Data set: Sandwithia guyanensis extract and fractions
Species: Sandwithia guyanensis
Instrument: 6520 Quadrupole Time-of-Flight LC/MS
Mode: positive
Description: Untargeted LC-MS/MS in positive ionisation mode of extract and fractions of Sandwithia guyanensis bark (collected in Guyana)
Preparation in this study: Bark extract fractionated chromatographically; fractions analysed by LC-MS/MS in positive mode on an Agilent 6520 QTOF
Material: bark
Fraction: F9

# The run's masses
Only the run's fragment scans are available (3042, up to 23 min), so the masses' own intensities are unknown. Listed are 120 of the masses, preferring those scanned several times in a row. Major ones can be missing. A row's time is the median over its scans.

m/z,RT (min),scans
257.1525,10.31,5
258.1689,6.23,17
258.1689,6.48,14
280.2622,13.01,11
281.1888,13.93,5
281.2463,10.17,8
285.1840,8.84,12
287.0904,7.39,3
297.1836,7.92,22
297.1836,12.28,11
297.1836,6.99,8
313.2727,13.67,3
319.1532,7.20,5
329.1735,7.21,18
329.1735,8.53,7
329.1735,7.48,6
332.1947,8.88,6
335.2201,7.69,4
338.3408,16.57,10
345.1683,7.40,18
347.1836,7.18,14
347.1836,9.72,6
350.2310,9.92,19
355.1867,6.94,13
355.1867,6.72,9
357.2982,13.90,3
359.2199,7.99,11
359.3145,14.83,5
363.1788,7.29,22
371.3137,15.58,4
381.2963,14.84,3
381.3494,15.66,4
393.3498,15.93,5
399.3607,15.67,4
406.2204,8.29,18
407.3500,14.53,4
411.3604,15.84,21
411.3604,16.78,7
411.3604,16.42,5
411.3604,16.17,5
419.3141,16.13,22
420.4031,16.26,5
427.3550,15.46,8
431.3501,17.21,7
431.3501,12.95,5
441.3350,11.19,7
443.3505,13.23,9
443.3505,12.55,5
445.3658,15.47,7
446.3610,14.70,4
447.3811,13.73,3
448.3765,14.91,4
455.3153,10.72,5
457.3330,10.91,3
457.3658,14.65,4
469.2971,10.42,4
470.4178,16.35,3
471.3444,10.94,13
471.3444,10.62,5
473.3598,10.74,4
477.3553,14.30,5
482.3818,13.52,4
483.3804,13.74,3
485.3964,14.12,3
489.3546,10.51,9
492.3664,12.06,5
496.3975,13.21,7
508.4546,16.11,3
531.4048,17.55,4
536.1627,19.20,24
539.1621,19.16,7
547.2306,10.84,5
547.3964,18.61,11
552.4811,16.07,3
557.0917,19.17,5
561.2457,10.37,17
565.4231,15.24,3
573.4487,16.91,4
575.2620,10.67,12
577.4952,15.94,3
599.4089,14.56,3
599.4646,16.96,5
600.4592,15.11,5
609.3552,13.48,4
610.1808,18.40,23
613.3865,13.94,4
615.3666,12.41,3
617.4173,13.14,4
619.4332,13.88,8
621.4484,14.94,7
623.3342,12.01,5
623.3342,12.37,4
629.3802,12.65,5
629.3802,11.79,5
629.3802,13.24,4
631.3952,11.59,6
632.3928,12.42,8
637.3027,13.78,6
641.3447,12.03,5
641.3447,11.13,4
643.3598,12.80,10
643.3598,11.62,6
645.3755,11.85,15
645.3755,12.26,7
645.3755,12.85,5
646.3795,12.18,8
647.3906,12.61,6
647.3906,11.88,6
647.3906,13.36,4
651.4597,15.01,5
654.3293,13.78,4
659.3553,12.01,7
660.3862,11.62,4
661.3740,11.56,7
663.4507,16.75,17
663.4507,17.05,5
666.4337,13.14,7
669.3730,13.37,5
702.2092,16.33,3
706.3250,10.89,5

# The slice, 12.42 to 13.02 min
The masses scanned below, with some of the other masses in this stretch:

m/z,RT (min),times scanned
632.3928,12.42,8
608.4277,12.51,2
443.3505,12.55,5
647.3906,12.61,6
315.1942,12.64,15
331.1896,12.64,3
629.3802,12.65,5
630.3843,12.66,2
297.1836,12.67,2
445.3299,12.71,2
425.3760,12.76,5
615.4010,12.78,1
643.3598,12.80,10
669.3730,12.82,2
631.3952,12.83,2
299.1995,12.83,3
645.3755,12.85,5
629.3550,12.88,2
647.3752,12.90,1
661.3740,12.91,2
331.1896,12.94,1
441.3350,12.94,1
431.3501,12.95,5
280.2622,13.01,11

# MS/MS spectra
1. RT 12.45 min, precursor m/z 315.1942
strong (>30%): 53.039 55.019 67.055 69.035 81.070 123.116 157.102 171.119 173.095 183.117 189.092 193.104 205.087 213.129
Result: Composition C20H27O3+; not identified further.

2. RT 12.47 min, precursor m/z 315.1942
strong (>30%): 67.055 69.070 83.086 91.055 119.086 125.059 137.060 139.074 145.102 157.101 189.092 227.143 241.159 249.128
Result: Composition C20H27O3+; not identified further. Estimated probability 0.96.
Fragment ions:
- 249.128: C18H17O+
- 241.159: C17H21O+ (loss of C3H6O2)
- 227.143: C16H19O+ (loss of C4H8O2)
- 189.092: C12H13O2+ (loss of C8H14O)
- 157.101: C12H13+ (loss of C8H14O3)
- 145.102: C11H13+ (loss of C9H14O3)
- 139.074: C8H11O2+ (loss of C12H16O)
- 137.060: C8H9O2+ (loss of C12H18O)
- 125.059: C7H9O2+ (loss of C13H18O)
- 119.086: C9H11+ (loss of C11H16O3)
- 91.055: C7H7+
- 83.086: C6H11+
- 69.070: C5H9+
- 67.055: C5H7+

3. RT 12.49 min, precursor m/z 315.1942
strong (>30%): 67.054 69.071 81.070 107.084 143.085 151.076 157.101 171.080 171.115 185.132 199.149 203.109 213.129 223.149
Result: Composition C20H27O3+; not identified further. Estimated probability 0.99.
Fragment ions:
- 185.132: C14H17+ (loss of C6H10O3)
- 171.080: C12H11O+ (loss of C8H16O2)
- 157.101: C12H13+ (loss of C8H14O3)
- 143.085: C11H11+ (loss of C9H16O3)
- 81.070: C6H9+
- 69.071: C5H9+
- 67.054: C5H7+

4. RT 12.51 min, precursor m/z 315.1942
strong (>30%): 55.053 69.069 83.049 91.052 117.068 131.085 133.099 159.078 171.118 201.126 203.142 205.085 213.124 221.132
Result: Composition C20H27O3+; not identified further.

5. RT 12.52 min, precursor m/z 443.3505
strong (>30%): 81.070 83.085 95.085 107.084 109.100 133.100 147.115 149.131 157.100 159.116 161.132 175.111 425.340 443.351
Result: Composition C29H47O3+; not identified further. This scan alone may not settle the call. Estimated probability 0.98.
Fragment ions:
- 443.351: C29H47O3+ precursor
- 425.340: C29H45O2+ (loss of H2O)
- 175.111: C12H15O+
- 161.132: C12H17+
- 159.116: C12H15+
- 133.100: C10H13+
- 109.100: C8H13+
- 95.085: C7H11+
- 83.085: C6H11+
- 81.070: C6H9+

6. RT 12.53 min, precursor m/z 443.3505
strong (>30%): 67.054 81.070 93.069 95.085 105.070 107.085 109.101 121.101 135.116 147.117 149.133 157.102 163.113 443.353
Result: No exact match. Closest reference: cholestan-6-oxo-3,5-diol (LMST01010126), CC(C)CCCC(C)C1CCC2C3CC(=O)C4(O)CC(O)CCC4(C)C3CCC12C ([M+H-H2O]+ 401.3414), shifted by +42.0106 (+C2H2O). Ion formula C29H47O3+. The formula is firmer than the structure.
Fragment ions:
- 443.353: C29H47O3+ precursor
- 163.113: C11H15O+
- 157.102: C12H13+
- 149.133: C11H17+
- 147.117: C11H15+
- 135.116: C10H15+
- 121.101: C9H13+
- 109.101: C8H13+
- 107.085: C8H11+
- 105.070: C8H9+
- 95.085: C7H11+
- 93.069: C7H9+
- 81.070: C6H9+
- 67.054: C5H7+

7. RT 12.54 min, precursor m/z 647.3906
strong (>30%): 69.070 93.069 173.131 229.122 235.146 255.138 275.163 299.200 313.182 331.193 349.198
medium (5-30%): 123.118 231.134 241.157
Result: Tentative composition C40H55O7+. Another ion of the same compound would help confirm this. Estimated probability 0.59.
Fragment ions:
- 299.200: C20H27O2+
- 275.163: C17H23O3+
- 255.138: C17H19O2+
- 229.122: C15H17O2+
- 123.118: C9H15+
- 93.069: C7H9+
- 69.070: C5H9+

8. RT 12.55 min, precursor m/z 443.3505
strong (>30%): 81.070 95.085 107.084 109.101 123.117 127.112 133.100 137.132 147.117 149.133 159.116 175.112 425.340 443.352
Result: C29H47O3+; most likely C29H46O3 as [M+H]+. No structure assigned. Estimated probability 0.83.
Fragment ions:
- 443.352: C29H47O3+ precursor
- 425.340: C29H45O2+ (loss of H2O)
- 175.112: C12H15O+
- 149.133: C11H17+
- 147.117: C11H15+
- 137.132: C10H17+
- 133.100: C10H13+
- 127.112: C8H15O+
- 123.117: C9H15+
- 109.101: C8H13+
- 95.085: C7H11+
- 81.070: C6H9+

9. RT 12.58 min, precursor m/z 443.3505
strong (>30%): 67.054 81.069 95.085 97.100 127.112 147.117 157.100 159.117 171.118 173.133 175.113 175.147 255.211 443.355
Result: Composition C29H47O3+; not identified further. Estimated probability 0.98. Class: Steroids and steroid derivatives.
Fragment ions:
- 443.355: C29H47O3+ precursor
- 255.211: C19H27+ (loss of C10H20O3)
- 173.133: C13H17+
- 171.118: C13H15+
- 159.117: C12H15+
- 147.117: C11H15+
- 127.112: C8H15O+
- 95.085: C7H11+
- 67.054: C5H7+

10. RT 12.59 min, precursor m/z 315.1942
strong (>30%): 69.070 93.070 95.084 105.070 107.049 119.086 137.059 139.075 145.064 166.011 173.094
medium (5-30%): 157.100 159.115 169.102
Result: Composition C20H27O3+; not identified further. Estimated probability 0.99.
Fragment ions:
- 169.102: C13H13+ (loss of C7H14O3)
- 145.064: C10H9O+ (loss of C10H18O2)
- 139.075: C8H11O2+ (loss of C12H16O)
- 137.059: C8H9O2+ (loss of C12H18O)
- 119.086: C9H11+ (loss of C11H16O3)
- 107.049: C7H7O+
- 105.070: C8H9+
- 93.070: C7H9+
- 69.070: C5H9+

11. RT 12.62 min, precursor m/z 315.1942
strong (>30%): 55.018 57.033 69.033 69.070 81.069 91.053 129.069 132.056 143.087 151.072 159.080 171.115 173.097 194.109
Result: Composition C20H27O3+; not identified further. Estimated probability 0.97.
Fragment ions:
- 194.109: C15H14+•
- 173.097: C12H13O+ (loss of C8H14O2)
- 159.080: C11H11O+ (loss of C9H16O2)
- 143.087: C11H11+ (loss of C9H16O3)
- 81.069: C6H9+
- 69.070: C5H9+
- 69.033: C4H5O+
- 57.033: C3H5O+
- 55.018: C3H3O+

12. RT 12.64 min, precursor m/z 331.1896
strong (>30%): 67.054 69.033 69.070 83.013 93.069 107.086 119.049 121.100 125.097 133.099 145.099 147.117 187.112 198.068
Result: Composition C20H27O4+; not identified further. Estimated probability 0.98.
Fragment ions:
- 198.068: C13H10O2+•
- 187.112: C13H15O+ (loss of C7H12O3)
- 147.117: C11H15+ (loss of C9H12O4)
- 125.097: C8H13O+
- 119.049: C8H7O+
- 107.086: C8H11+
- 93.069: C7H9+
- 83.013: C4H3O2+
- 69.070: C5H9+
- 69.033: C4H5O+
- 67.054: C5H7+

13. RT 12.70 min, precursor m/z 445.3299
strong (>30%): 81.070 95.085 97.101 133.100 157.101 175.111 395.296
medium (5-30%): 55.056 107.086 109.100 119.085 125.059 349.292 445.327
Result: Composition C28H45O4+; not identified further. Estimated probability 0.91.
Fragment ions:
- 445.327: C28H45O4+ precursor
- 395.296: C27H39O2+
- 157.101: C12H13+
- 125.059: C7H9O2+
- 119.085: C9H11+
- 109.100: C8H13+
- 107.086: C8H11+
- 97.101: C7H13+
- 95.085: C7H11+
- 81.070: C6H9+

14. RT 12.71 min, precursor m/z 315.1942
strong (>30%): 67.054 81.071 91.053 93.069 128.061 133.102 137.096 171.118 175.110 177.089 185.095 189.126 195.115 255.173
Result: Composition C20H27O3+; not identified further. Estimated probability 0.99.
Fragment ions:
- 255.173: C18H23O+ (loss of C2H4O2)
- 185.095: C13H13O+ (loss of C7H14O2)
- 171.118: C13H15+ (loss of C7H12O3)
- 137.096: C9H13O+ (loss of C11H14O2)
- 133.102: C10H13+ (loss of C10H14O3)
- 93.069: C7H9+
- 81.071: C6H9+
- 67.054: C5H7+
Chance of each structure for C20H26O3 [M+H]+:
- 4-Oxoretinoic acid, CC(C=CC1=C(C)C(=O)CCC1(C)C)=CC=CC(C)=CC(=O)O, p=6%
- 6-OxiraneBoldenone(MixtureofDiastereomers), CC12C=CC(=O)C=C1C1(CO1)CC1C2CCC2(C)C(O)CCC12, p=5%
- not listed, p=89%

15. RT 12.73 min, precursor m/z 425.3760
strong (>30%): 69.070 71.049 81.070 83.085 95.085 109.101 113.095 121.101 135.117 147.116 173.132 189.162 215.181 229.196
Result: Composition C30H49O+; not identified further. Estimated probability 0.99. Class: Steroids and steroid derivatives.
Fragment ions:
- 229.196: C17H25+ (loss of C13H24O)
- 173.132: C13H17+
- 147.116: C11H15+
- 135.117: C10H15+
- 121.101: C9H13+
- 109.101: C8H13+
- 95.085: C7H11+
- 83.085: C6H11+
- 81.070: C6H9+
- 71.049: C4H7O+
- 69.070: C5H9+

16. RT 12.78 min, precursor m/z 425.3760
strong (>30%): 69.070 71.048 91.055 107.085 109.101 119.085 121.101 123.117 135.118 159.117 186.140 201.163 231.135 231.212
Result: Composition C30H49O+; not identified further. Estimated probability 0.99.
Fragment ions:
- 201.163: C15H21+
- 186.140: C14H18+•
- 159.117: C12H15+
- 135.118: C10H15+
- 123.117: C9H15+
- 121.101: C9H13+
- 119.085: C9H11+
- 109.101: C8H13+
- 107.085: C8H11+
- 91.055: C7H7+
- 71.048: C4H7O+
- 69.070: C5H9+

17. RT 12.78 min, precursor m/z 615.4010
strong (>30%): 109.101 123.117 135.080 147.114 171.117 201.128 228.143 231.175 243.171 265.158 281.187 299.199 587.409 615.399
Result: Mass differences fit CO to 587.409. Fragments with one fitting formula: 171.117 C13H15+, 123.117 C9H15+, 109.101 C8H13+. Formula: undetermined. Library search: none.

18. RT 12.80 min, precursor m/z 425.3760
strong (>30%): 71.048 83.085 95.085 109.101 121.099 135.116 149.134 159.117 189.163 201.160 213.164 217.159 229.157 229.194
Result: Composition C30H49O+; not identified further.

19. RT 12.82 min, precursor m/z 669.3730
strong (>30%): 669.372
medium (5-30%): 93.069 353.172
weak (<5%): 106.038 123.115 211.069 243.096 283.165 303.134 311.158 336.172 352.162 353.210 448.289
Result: Fragments with one fitting formula: 93.069 C7H9+. Formula: undetermined. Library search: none.

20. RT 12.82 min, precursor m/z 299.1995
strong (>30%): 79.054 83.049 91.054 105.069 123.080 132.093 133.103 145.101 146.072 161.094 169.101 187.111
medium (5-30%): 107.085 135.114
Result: Composition C20H27O2+; not identified further. Estimated probability 0.98.
Fragment ions:
- 187.111: C13H15O+ (loss of C7H12O)
- 169.101: C13H13+ (loss of C7H14O2)
- 146.072: C10H10O+•
- 145.101: C11H13+ (loss of C9H14O2)
- 132.093: C10H12+•
- 123.080: C8H11O+ (loss of C12H16O)
- 107.085: C8H11+ (loss of C12H16O2)
- 105.069: C8H9+ (loss of C12H18O2)
- 91.054: C7H7+
- 83.049: C5H7O+
- 79.054: C6H7+

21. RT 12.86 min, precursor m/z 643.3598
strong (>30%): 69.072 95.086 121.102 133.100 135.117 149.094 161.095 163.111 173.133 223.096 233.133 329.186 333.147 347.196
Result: Fragments with one fitting formula: 173.133 C13H17+, 135.117 C10H15+, 121.102 C9H13+, 95.086 C7H11+. Formula: undetermined. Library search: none.

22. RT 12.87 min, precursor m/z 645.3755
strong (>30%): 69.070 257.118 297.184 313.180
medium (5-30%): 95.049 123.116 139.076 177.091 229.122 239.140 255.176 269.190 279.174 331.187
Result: Tentative composition C40H53O7+. Estimated probability 0.54.
Fragment ions:
- 313.180: C20H25O3+
- 279.174: C20H23O+
- 269.190: C19H25O+
- 257.118: C16H17O3+
- 229.122: C15H17O2+
- 177.091: C11H13O2+
- 139.076: C8H11O2+
- 95.049: C6H7O+
- 69.070: C5H9+
Chance of each structure for C40H52O7 [M+H]+:
- CC1=C(C(C)C)C2CCC3(C)CC(O)C(=O)C(CCC4=C5CC6=C(O)C(=O)C(C(C)C)C6(C)CCC5(C)CC(O)C4=O)=C3C=C2C1=O, p=19%
- not listed, p=81%

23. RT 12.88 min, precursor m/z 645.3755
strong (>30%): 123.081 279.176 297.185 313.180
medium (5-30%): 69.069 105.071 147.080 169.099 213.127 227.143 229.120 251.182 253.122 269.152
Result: Formula: undetermined. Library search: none.

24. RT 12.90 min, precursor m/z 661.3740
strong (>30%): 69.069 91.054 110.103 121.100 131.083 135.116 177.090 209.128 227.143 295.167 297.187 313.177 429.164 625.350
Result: Fragments with one fitting formula: 69.069 C5H9+. Formula: undetermined. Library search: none.

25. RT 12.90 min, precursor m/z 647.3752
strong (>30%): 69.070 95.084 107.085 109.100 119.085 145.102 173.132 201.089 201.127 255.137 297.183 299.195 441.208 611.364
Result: Fragments with one fitting formula: 173.132 C13H17+, 145.102 C11H13+, 69.070 C5H9+. Formula: undetermined. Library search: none.

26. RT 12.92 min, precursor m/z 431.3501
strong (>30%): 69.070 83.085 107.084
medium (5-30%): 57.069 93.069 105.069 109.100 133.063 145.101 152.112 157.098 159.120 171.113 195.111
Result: Composition C28H47O3+; not identified further. This scan alone may not settle the call. Estimated probability 0.96.
Fragment ions:
- 145.101: C11H13+
- 105.069: C8H9+
- 93.069: C7H9+
- 83.085: C6H11+
- 69.070: C5H9+
- 57.069: C4H9+

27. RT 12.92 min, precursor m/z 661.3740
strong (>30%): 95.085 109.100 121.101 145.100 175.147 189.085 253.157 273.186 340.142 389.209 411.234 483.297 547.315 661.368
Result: Fragments with one fitting formula: 121.101 C9H13+, 95.085 C7H11+. Formula: undetermined. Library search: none.

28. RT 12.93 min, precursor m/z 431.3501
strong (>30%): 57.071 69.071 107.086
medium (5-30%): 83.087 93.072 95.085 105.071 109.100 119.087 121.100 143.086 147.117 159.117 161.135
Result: Composition C28H47O3+; not identified further. This scan alone may not settle the call.

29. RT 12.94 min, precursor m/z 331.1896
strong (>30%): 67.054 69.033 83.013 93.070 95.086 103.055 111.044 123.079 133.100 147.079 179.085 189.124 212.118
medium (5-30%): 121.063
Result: C20H27O4+; most likely C20H26O4 as [M+H]+. No structure assigned.

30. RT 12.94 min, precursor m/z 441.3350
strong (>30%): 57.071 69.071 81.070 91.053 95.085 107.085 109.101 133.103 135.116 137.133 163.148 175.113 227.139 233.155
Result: Composition C29H45O3+; not identified further. Estimated probability 0.96.
Fragment ions:
- 233.155: C15H21O2+
- 163.148: C12H19+
- 137.133: C10H17+
- 109.101: C8H13+
- 107.085: C8H11+
- 95.085: C7H11+
- 81.070: C6H9+
- 69.071: C5H9+
- 57.071: C4H9+

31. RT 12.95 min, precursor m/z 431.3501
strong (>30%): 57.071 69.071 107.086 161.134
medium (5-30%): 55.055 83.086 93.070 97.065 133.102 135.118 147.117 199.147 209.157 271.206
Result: C28H47O3+; most likely C28H46O3 as [M+H]+. No structure assigned. Estimated probability 0.75.
Fragment ions:
- 271.206: C19H27O+ (loss of C9H20O2)
- 147.117: C11H15+
- 133.102: C10H13+
- 107.086: C8H11+
- 97.065: C6H9O+
- 93.070: C7H9+
- 83.086: C6H11+
- 69.071: C5H9+
- 57.071: C4H9+
- 55.055: C4H7+

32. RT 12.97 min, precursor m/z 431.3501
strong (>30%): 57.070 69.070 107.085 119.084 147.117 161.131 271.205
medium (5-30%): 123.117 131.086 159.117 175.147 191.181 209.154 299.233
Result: C28H47O3+; most likely C28H46O3 as [M+H]+. No structure assigned. Estimated probability 0.74.
Fragment ions:
- 271.205: C19H27O+ (loss of C9H20O2)
- 209.154: C13H21O2+
- 159.117: C12H15+
- 147.117: C11H15+
- 131.086: C10H11+
- 123.117: C9H15+
- 107.085: C8H11+
- 69.070: C5H9+
- 57.070: C4H9+

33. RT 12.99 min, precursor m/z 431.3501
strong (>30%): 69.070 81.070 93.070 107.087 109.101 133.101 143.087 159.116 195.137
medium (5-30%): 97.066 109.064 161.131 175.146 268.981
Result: Composition C28H47O3+; not identified further. Estimated probability 0.98.
Fragment ions:
- 195.137: C12H19O2+
- 133.101: C10H13+
- 109.101: C8H13+
- 109.064: C7H9O+
- 93.070: C7H9+
- 81.070: C6H9+
- 69.070: C5H9+

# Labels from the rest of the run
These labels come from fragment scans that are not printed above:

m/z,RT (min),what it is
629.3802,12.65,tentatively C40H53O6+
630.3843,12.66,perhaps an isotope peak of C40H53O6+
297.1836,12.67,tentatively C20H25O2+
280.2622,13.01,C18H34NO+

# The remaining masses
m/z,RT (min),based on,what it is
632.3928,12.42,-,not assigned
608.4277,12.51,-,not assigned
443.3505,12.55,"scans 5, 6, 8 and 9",probably C29H46O3 [M+H]+
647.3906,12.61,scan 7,tentatively C40H55O7+
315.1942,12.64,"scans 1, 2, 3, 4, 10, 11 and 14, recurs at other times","probably C20H27O3+ (perhaps background, or a peak's tail)"
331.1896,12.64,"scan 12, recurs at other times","C20H27O4+ (perhaps background, or a peak's tail)"
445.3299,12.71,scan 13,C28H45O4+
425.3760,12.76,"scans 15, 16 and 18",C30H49O+
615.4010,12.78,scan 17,not assigned
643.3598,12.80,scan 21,not assigned
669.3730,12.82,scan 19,not assigned
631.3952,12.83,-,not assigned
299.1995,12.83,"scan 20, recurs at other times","C20H27O2+ (perhaps background, or a peak's tail)"
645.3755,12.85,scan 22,tentatively C40H53O7+
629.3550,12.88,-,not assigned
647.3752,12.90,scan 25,not assigned
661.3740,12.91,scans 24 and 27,not assigned
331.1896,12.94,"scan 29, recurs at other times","probably C20H26O4 [M+H]+ (perhaps background, or a peak's tail)"
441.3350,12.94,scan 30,C29H45O3+
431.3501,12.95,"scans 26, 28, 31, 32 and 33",probably C28H46O3 [M+H]+